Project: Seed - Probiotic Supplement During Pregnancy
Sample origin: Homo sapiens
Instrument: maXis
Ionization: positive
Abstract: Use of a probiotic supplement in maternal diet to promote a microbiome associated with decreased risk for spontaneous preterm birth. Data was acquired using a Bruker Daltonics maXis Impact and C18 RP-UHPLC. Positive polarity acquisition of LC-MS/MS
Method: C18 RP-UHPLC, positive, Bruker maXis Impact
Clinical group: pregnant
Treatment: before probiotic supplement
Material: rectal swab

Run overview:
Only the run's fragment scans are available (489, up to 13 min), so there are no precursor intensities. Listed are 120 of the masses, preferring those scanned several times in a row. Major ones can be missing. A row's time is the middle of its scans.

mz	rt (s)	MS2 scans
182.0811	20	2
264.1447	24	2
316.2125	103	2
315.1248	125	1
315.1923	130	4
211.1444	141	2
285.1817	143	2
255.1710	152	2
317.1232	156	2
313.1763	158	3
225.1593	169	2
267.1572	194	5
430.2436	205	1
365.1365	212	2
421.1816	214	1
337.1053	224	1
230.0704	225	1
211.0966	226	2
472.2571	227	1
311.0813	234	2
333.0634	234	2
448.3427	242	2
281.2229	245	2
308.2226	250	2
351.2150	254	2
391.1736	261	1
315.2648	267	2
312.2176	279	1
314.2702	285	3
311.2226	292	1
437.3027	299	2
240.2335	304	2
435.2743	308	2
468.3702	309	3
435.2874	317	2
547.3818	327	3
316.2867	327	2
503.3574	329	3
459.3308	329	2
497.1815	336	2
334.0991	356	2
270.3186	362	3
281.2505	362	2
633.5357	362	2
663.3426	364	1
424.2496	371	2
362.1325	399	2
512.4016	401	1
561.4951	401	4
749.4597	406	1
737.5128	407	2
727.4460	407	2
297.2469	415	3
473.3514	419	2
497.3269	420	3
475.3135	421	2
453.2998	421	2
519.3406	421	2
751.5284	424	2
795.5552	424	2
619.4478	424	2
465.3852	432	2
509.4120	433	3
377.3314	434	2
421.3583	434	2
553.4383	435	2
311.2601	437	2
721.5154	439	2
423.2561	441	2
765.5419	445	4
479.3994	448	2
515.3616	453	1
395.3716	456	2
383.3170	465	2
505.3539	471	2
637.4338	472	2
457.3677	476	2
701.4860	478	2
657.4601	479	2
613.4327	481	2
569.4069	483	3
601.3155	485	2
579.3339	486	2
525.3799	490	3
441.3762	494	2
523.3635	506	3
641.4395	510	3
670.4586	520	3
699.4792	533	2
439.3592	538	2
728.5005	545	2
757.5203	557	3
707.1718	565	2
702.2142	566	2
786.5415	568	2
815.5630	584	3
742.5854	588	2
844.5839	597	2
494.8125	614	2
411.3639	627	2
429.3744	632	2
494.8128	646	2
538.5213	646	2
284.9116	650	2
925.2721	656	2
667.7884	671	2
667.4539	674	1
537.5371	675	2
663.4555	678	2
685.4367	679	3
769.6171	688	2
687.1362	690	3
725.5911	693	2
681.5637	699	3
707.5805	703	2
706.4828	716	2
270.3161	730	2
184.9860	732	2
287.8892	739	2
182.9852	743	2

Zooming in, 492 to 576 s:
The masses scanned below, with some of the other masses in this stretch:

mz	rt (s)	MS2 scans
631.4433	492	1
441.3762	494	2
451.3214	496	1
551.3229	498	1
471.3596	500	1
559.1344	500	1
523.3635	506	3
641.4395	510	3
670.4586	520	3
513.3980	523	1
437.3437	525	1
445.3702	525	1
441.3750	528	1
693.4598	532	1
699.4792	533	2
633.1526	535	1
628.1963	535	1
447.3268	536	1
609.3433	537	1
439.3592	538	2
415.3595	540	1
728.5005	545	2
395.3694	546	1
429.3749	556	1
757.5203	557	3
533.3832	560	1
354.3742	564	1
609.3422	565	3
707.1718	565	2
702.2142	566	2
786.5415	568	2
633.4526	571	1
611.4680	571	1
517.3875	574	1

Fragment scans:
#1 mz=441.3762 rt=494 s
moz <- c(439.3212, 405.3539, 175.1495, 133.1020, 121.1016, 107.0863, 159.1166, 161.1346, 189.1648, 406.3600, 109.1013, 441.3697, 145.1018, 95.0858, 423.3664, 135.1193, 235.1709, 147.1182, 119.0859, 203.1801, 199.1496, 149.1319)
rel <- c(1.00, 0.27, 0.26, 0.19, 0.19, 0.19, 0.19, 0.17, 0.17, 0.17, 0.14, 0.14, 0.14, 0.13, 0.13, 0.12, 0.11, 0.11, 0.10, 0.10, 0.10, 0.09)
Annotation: Losses from the precursor: H2O to 423.3664, 2 H2O to 405.3539. Small ions: 107.0863 C8H11+.

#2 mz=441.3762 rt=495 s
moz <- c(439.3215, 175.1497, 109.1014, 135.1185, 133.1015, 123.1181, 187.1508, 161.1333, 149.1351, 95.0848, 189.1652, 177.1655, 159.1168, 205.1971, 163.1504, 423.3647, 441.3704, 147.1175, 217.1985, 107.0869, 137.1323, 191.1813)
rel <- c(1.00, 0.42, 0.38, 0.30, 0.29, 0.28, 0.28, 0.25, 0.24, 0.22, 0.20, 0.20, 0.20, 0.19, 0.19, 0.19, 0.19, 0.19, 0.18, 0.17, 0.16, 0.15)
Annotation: Losses from the precursor: H2O to 423.3647. Small ions: 135.1185 C10H15+, 123.1181 C9H15+, 107.0869 C8H11+.

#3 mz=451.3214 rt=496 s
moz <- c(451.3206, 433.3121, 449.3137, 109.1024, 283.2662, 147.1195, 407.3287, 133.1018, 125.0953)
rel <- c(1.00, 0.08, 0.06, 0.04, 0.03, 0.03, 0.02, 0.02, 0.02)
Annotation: Losses from the precursor: H2O to 433.3121, CO2 to 407.3287. Small ions: 109.1024 C8H13+.

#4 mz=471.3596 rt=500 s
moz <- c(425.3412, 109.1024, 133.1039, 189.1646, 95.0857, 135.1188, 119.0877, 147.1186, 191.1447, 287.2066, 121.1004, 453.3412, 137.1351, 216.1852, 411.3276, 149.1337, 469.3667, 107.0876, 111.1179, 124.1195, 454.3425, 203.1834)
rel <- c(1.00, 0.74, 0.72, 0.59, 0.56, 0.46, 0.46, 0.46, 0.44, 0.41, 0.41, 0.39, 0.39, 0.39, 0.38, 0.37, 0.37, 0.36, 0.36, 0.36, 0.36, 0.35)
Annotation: Small ions: 149.1337 C11H17+, 135.1188 C10H15+, 111.1179 C8H15+, 109.1024 C8H13+, 107.0876 C8H11+.

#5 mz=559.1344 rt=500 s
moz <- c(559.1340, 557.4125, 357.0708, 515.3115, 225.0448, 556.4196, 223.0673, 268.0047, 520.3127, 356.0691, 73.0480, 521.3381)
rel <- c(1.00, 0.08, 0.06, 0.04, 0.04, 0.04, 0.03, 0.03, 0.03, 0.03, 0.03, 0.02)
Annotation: Reads as siloxane background ion. A better scan would help confirm this. (p = 0.92)

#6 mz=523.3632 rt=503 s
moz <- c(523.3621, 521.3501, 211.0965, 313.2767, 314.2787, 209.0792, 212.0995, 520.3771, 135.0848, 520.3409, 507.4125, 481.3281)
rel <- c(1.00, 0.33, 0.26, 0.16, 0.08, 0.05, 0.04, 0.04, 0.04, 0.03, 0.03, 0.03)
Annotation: Ion formula C28H52NaO7+; adduct and structure open. (p = 1.00). Class: Glycerolipids.
Peaks: m/z 313.2767 C19H37O3+ | m/z 523.3621 precursor

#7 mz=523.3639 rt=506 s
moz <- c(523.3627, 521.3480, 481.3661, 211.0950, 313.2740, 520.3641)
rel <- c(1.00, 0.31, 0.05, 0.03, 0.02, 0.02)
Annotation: Best ion formula, uncertain: C28H52NaO7+.

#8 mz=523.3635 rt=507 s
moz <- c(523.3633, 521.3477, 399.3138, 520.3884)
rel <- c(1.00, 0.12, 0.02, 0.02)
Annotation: Best ion formula, uncertain: C28H52NaO7+. A better scan would help confirm this.

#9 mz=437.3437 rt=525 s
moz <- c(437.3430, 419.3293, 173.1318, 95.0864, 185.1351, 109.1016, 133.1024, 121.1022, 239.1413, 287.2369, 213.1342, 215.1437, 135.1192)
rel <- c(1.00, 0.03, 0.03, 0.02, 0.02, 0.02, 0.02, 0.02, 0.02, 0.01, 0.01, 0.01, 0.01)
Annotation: Best ion formula, uncertain: C30H45O2+. (p = 0.79).
Peaks: m/z 95.0864 C7H11+ | m/z 109.1016 C8H13+ | m/z 121.1022 C9H13+ | m/z 133.1024 C10H13+ | m/z 173.1318 C13H17+ | m/z 215.1437 C15H19O+ | m/z 239.1413 C17H19O+ (C13H26O lost) | m/z 287.2369 C20H31O+ (C10H14O lost) | m/z 419.3293 C30H43O+ (H2O lost) | m/z 437.3430 precursor

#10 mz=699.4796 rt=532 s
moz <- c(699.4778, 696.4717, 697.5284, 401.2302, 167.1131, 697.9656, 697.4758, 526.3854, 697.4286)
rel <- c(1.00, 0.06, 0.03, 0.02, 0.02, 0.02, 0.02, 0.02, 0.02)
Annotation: Best ion formula, uncertain: C40H68NaO8+. A better scan would help confirm this.

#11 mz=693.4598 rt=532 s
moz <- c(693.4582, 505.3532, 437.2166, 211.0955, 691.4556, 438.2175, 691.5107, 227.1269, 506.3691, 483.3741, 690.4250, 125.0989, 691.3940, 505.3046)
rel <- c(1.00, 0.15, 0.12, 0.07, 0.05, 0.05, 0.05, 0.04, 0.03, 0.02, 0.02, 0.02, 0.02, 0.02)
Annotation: Best ion formula, uncertain: C37H66NaO10+.
Peaks: m/z 437.2166 C21H34NaO8+ | m/z 483.3741 C28H51O6+ | m/z 693.4582 precursor

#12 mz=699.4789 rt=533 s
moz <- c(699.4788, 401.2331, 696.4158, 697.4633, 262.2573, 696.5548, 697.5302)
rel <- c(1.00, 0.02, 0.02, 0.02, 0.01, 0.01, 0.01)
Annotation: Best ion formula, uncertain: C40H68NaO8+. A better scan would help confirm this.

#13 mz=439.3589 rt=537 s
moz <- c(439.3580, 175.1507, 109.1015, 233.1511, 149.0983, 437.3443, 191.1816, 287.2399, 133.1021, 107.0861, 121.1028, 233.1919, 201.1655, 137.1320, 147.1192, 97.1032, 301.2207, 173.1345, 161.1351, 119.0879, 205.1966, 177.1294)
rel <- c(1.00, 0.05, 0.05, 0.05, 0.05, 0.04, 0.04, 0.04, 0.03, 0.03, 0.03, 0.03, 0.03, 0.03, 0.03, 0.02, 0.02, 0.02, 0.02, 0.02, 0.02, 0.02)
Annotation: Ion formula C30H47O2+; adduct and structure open. (p = 0.98).
Peaks: m/z 97.1032 C7H13+ | m/z 107.0861 C8H11+ | m/z 109.1015 C8H13+ | m/z 121.1028 C9H13+ | m/z 133.1021 C10H13+ | m/z 137.1320 C10H17+ | m/z 173.1345 C13H17+ | m/z 177.1294 C12H17O+ | m/z 191.1816 C14H23+ | m/z 201.1655 C15H21+ | m/z 205.1966 C15H25+ | m/z 233.1919 C16H25O+ | m/z 287.2399 C20H31O+ (C10H16O lost) | m/z 439.3580 precursor

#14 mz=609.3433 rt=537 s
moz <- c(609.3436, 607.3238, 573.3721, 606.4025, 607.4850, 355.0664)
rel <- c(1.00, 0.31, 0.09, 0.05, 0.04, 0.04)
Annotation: Reads as siloxane background ion. A better scan would help confirm this. (p = 0.93)

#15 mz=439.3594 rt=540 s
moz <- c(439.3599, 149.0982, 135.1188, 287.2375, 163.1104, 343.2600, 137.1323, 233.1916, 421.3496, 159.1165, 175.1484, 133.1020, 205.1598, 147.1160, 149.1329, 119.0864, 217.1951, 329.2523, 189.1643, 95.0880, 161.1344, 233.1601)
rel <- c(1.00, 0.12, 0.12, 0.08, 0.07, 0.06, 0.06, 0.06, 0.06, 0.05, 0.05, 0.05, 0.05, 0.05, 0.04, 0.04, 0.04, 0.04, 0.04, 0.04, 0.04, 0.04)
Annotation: Likely formula C30H46O2 ([M+H]+, ion C30H47O2+). (p = 0.84). Class: Prenol lipids.
Chance of each structure for C30H46O2 [M+H]+: CC1(CO)CCC2(C)CCC3(C)C(=CC(=O)C4C5(C)CC=CC(C)(C)C5CCC43C)C2C1: 0.05 | CC1(C)C=C2C3CC(=O)C4C5(C)CCC(=O)C(C)(C)C5CCC4(C)C3(C)CCC2(C)CC1: 0.04 | CC1=CCC2(C)CCC3(C)C(=CC(=O)C4C5(C)CCC(O)C(C)(C)C5CCC43C)C2C1C: 0.03 | something else: 0.88
Peaks: m/z 119.0864 C9H11+ | m/z 133.1020 C10H13+ | m/z 135.1188 C10H15+ | m/z 137.1323 C10H17+ | m/z 147.1160 C11H15+ | m/z 149.0982 C10H13O+ | m/z 149.1329 C11H17+ | m/z 159.1165 C12H15+ | m/z 161.1344 C12H17+ | m/z 163.1104 C11H15O+ | m/z 175.1484 C13H19+ | m/z 189.1643 C14H21+ | m/z 205.1598 C14H21O+ | m/z 217.1951 C16H25+ | m/z 233.1916 C16H25O+ | m/z 287.2375 C20H31O+ (C10H16O lost) | m/z 343.2600 C23H35O2+ (C7H12 lost) | m/z 421.3496 C30H45O+ (H2O lost) | m/z 439.3599 precursor

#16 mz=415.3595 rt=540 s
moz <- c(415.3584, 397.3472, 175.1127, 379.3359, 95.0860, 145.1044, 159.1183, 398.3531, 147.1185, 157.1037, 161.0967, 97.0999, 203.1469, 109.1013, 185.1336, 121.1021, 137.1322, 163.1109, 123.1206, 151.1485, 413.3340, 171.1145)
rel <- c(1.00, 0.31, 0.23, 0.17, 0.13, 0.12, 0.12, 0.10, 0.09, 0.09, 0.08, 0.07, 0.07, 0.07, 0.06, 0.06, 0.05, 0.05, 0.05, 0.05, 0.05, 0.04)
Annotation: Likely formula C28H46O2 ([M+H]+, ion C28H47O2+). (p = 0.89).
Chance of each structure for C28H46O2 [M+H]+: CC(C)C(C)CCC(C)C1CCC2C3C(C=O)=C4CC(O)CCC4(C)C3CCC12C: 0.14 | 7-Ketocampesterol, CC(C)C(C)CCC(C)C1CCC2C3C(=O)C=C4CC(O)CCC4(C)C3CCC12C: 0.08 | CC(CCCC(C)(C)C)C1CCC2C3C(=O)C=C4CC(O)CCC4(C)C3CCC12C: 0.05 | CCC(CCCC1CCC2C3C(=O)C=C4CC(O)CCC4(C)C3CCC12C)C(C)C: 0.05 | something else: 0.68
Peaks: m/z 95.0860 C7H11+ | m/z 97.0999 C7H13+ | m/z 109.1013 C8H13+ | m/z 121.1021 C9H13+ | m/z 137.1322 C10H17+ | m/z 147.1185 C11H15+ | m/z 151.1485 C11H19+ | m/z 159.1183 C12H15+ | m/z 161.0967 C11H13O+ | m/z 163.1109 C11H15O+ | m/z 175.1127 C12H15O+ | m/z 185.1336 C14H17+ | m/z 379.3359 C28H43+ (2 H2O lost) | m/z 397.3472 C28H45O+ (H2O lost) | m/z 415.3584 precursor

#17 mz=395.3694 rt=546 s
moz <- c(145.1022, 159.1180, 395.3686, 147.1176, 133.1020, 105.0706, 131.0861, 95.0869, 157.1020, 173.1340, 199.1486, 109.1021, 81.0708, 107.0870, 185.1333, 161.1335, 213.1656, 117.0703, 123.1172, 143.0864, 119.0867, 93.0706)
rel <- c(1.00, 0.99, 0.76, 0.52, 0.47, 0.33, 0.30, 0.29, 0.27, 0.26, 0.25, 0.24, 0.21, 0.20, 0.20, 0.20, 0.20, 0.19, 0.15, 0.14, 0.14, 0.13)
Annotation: Likely formula C29H50O2 ([M+H-2H2O]+, ion C29H47+). (p = 0.90). Class: Steroids and steroid derivatives.
Peaks: m/z 81.0708 C6H9+ | m/z 93.0706 C7H9+ | m/z 95.0869 C7H11+ | m/z 105.0706 C8H9+ | m/z 107.0870 C8H11+ | m/z 109.1021 C8H13+ | m/z 117.0703 C9H9+ | m/z 119.0867 C9H11+ | m/z 123.1172 C9H15+ | m/z 131.0861 C10H11+ | m/z 133.1020 C10H13+ | m/z 143.0864 C11H11+ | m/z 145.1022 C11H13+ | m/z 147.1176 C11H15+ | m/z 157.1020 C12H13+ | m/z 159.1180 C12H15+ | m/z 161.1335 C12H17+ | m/z 173.1340 C13H17+ | m/z 185.1333 C14H17+ | m/z 199.1486 C15H19+ (C14H28 lost) | m/z 213.1656 C16H21+ (C13H26 lost) | m/z 395.3686 precursor

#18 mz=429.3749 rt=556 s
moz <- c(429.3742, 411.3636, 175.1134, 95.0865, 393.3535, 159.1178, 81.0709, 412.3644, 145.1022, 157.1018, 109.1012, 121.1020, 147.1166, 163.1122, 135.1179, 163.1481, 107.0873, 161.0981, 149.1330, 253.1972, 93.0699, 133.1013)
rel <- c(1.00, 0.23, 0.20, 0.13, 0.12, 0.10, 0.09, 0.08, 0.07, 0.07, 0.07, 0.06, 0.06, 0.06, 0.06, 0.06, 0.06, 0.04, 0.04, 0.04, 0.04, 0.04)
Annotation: Tentatively CCC(CCC(C)C1CCC2C3C(=O)C=C4CC(O)CCC4(C)C3CCC12C)C(C)C or a related isomer (C29H48O2, [M+H]+). (p = 0.51). Class: Steroids and steroid derivatives.
Chance of each structure for C29H48O2 [M+H]+: CCC(CCC(C)C1CCC2C3C(=O)C=C4CC(O)CCC4(C)C3CCC12C)C(C)C: 0.24 | 6alpha-hydroxystigmast-4-en-3-one, CCC(CCC(C)C1CCC2C3CC(O)C4=CC(=O)CCC4(C)C3CCC12C)C(C)C: 0.10 | CCC(CCC(C)C1CCC2C3C(C=O)=C4CC(O)CCC4(C)C3CCC12C)C(C)C: 0.05 | something else: 0.61
Peaks: m/z 81.0709 C6H9+ | m/z 93.0699 C7H9+ | m/z 95.0865 C7H11+ | m/z 107.0873 C8H11+ | m/z 109.1012 C8H13+ | m/z 121.1020 C9H13+ | m/z 133.1013 C10H13+ | m/z 135.1179 C10H15+ | m/z 145.1022 C11H13+ | m/z 147.1166 C11H15+ | m/z 149.1330 C11H17+ | m/z 157.1018 C12H13+ | m/z 159.1178 C12H15+ | m/z 161.0981 C11H13O+ | m/z 163.1122 C11H15O+ | m/z 163.1481 C12H19+ | m/z 175.1134 C12H15O+ | m/z 393.3535 C29H45+ (2 H2O lost) | m/z 411.3636 C29H47O+ (H2O lost) | m/z 429.3742 precursor

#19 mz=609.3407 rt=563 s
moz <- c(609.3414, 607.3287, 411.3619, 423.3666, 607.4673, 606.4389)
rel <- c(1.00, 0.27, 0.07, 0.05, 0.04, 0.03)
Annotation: Ranked ion formulas (unconfirmed): C36H49O8+, score 0.10.

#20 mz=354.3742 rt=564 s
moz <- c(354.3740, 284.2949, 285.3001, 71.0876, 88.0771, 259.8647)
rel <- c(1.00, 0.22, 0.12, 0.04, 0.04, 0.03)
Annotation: [M+H]+ of C23H47NO; probably amylamine-C18:0, CCCCCCCCCCCCCCCCCC(=O)NCCCCC or a near isomer. (p = 0.81).
Chance of each structure for C23H47NO [M+H]+: amylamine-C18:0, CCCCCCCCCCCCCCCCCC(=O)NCCCCC: 0.26 | N-(3-methylbutyl)octadecanamide, CCCCCCCCCCCCCCCCCC(=O)NCCC(C)C: 0.05 | something else: 0.69
Peaks: m/z 88.0771 C4H10NO+ | m/z 284.2949 C18H38NO+ (C5H10 lost) | m/z 354.3740 precursor

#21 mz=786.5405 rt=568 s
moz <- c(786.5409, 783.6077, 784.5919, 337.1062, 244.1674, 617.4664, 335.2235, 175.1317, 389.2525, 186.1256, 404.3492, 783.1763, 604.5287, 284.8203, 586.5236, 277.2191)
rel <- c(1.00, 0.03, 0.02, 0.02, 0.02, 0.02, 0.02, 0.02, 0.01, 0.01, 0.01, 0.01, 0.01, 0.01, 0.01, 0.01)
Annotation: Best ion formula, uncertain: C44H78NNaO7P+. This ion alone may not settle the call. (p = 0.74).
Peaks: m/z 175.1317 C9H19O3+ | m/z 186.1256 C11H17NNa+ | m/z 277.2191 C18H29O2+ | m/z 786.5409 precursor

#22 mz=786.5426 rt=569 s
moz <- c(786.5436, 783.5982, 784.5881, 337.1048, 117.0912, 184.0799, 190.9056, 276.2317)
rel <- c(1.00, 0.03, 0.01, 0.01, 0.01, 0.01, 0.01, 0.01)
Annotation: Best ion formula, uncertain: C44H78NNaO7P+. This ion alone may not settle the call.

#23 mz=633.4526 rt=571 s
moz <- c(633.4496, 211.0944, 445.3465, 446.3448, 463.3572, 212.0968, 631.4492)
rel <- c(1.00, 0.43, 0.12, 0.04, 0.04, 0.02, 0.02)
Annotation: Likely formula C39H62O5 ([M+Na]+, ion C39H62NaO5+). (p = 0.83) Class: Prenol lipids. This ion alone may not settle the call.

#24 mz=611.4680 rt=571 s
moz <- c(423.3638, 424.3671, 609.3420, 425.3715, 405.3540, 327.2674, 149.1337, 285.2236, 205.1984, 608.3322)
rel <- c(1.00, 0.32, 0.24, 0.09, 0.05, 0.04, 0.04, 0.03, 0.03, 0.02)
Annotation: Comes out with scan 23, and the two masses fit one molecule, C39H62O5, as [M+Na]+ there and [M+H]+ here. The ion is then C39H63O5+.
Peaks: m/z 423.3638 C30H47O+ (C9H16O4 lost)

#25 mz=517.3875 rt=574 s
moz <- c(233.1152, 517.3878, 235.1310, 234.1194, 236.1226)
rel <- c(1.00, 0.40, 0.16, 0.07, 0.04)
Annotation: Likely formula C30H54O5 ([M+Na]+, ion C30H54NaO5+). A better scan would help confirm this. (p = 0.82)

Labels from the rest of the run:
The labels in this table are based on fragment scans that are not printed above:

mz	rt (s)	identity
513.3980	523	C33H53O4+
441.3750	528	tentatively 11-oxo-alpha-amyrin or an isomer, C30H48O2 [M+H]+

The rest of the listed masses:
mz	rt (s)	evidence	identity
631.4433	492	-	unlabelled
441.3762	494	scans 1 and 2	unlabelled
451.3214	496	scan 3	unlabelled
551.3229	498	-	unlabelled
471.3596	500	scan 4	unlabelled
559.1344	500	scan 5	probably a siloxane background ion
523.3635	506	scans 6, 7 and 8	C28H52NaO7+
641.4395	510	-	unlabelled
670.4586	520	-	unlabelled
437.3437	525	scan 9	tentatively C30H45O2+
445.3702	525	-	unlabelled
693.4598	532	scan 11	tentatively C37H66NaO10+
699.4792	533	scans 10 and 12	tentatively C40H68NaO8+
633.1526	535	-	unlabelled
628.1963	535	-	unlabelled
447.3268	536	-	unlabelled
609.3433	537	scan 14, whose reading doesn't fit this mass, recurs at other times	unlabelled (perhaps background, or a peak's tail)
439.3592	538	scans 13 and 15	probably C30H46O2 [M+H]+
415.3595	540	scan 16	probably C28H46O2 [M+H]+
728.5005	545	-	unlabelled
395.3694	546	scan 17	probably C29H50O2 [M+H-2H2O]+
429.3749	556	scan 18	tentatively CCC(CCC(C)C1CCC2C3C(=O)C=C4CC(O)CCC4(C)C3CCC12C)C(C)C or an isomer, C29H48O2 [M+H]+
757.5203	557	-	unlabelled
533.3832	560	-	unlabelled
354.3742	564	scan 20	likely amylamine-C18:0 or an isomer, C23H47NO [M+H]+
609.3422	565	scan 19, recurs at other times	unlabelled (perhaps background, or a peak's tail)
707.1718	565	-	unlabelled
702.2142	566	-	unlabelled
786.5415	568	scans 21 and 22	tentatively C44H78NNaO7P+
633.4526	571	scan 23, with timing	probably [M+Na]+ of the molecule that gives 611.4680 (C39H62O5)
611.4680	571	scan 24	probably C39H62O5 [M+H]+
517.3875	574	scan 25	probably C30H54O5 [M+Na]+

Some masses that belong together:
- At 571 s, 2 masses probably come from one molecule, C39H62O5: 611.4680 [M+H]+ and 633.4526 [M+Na]+.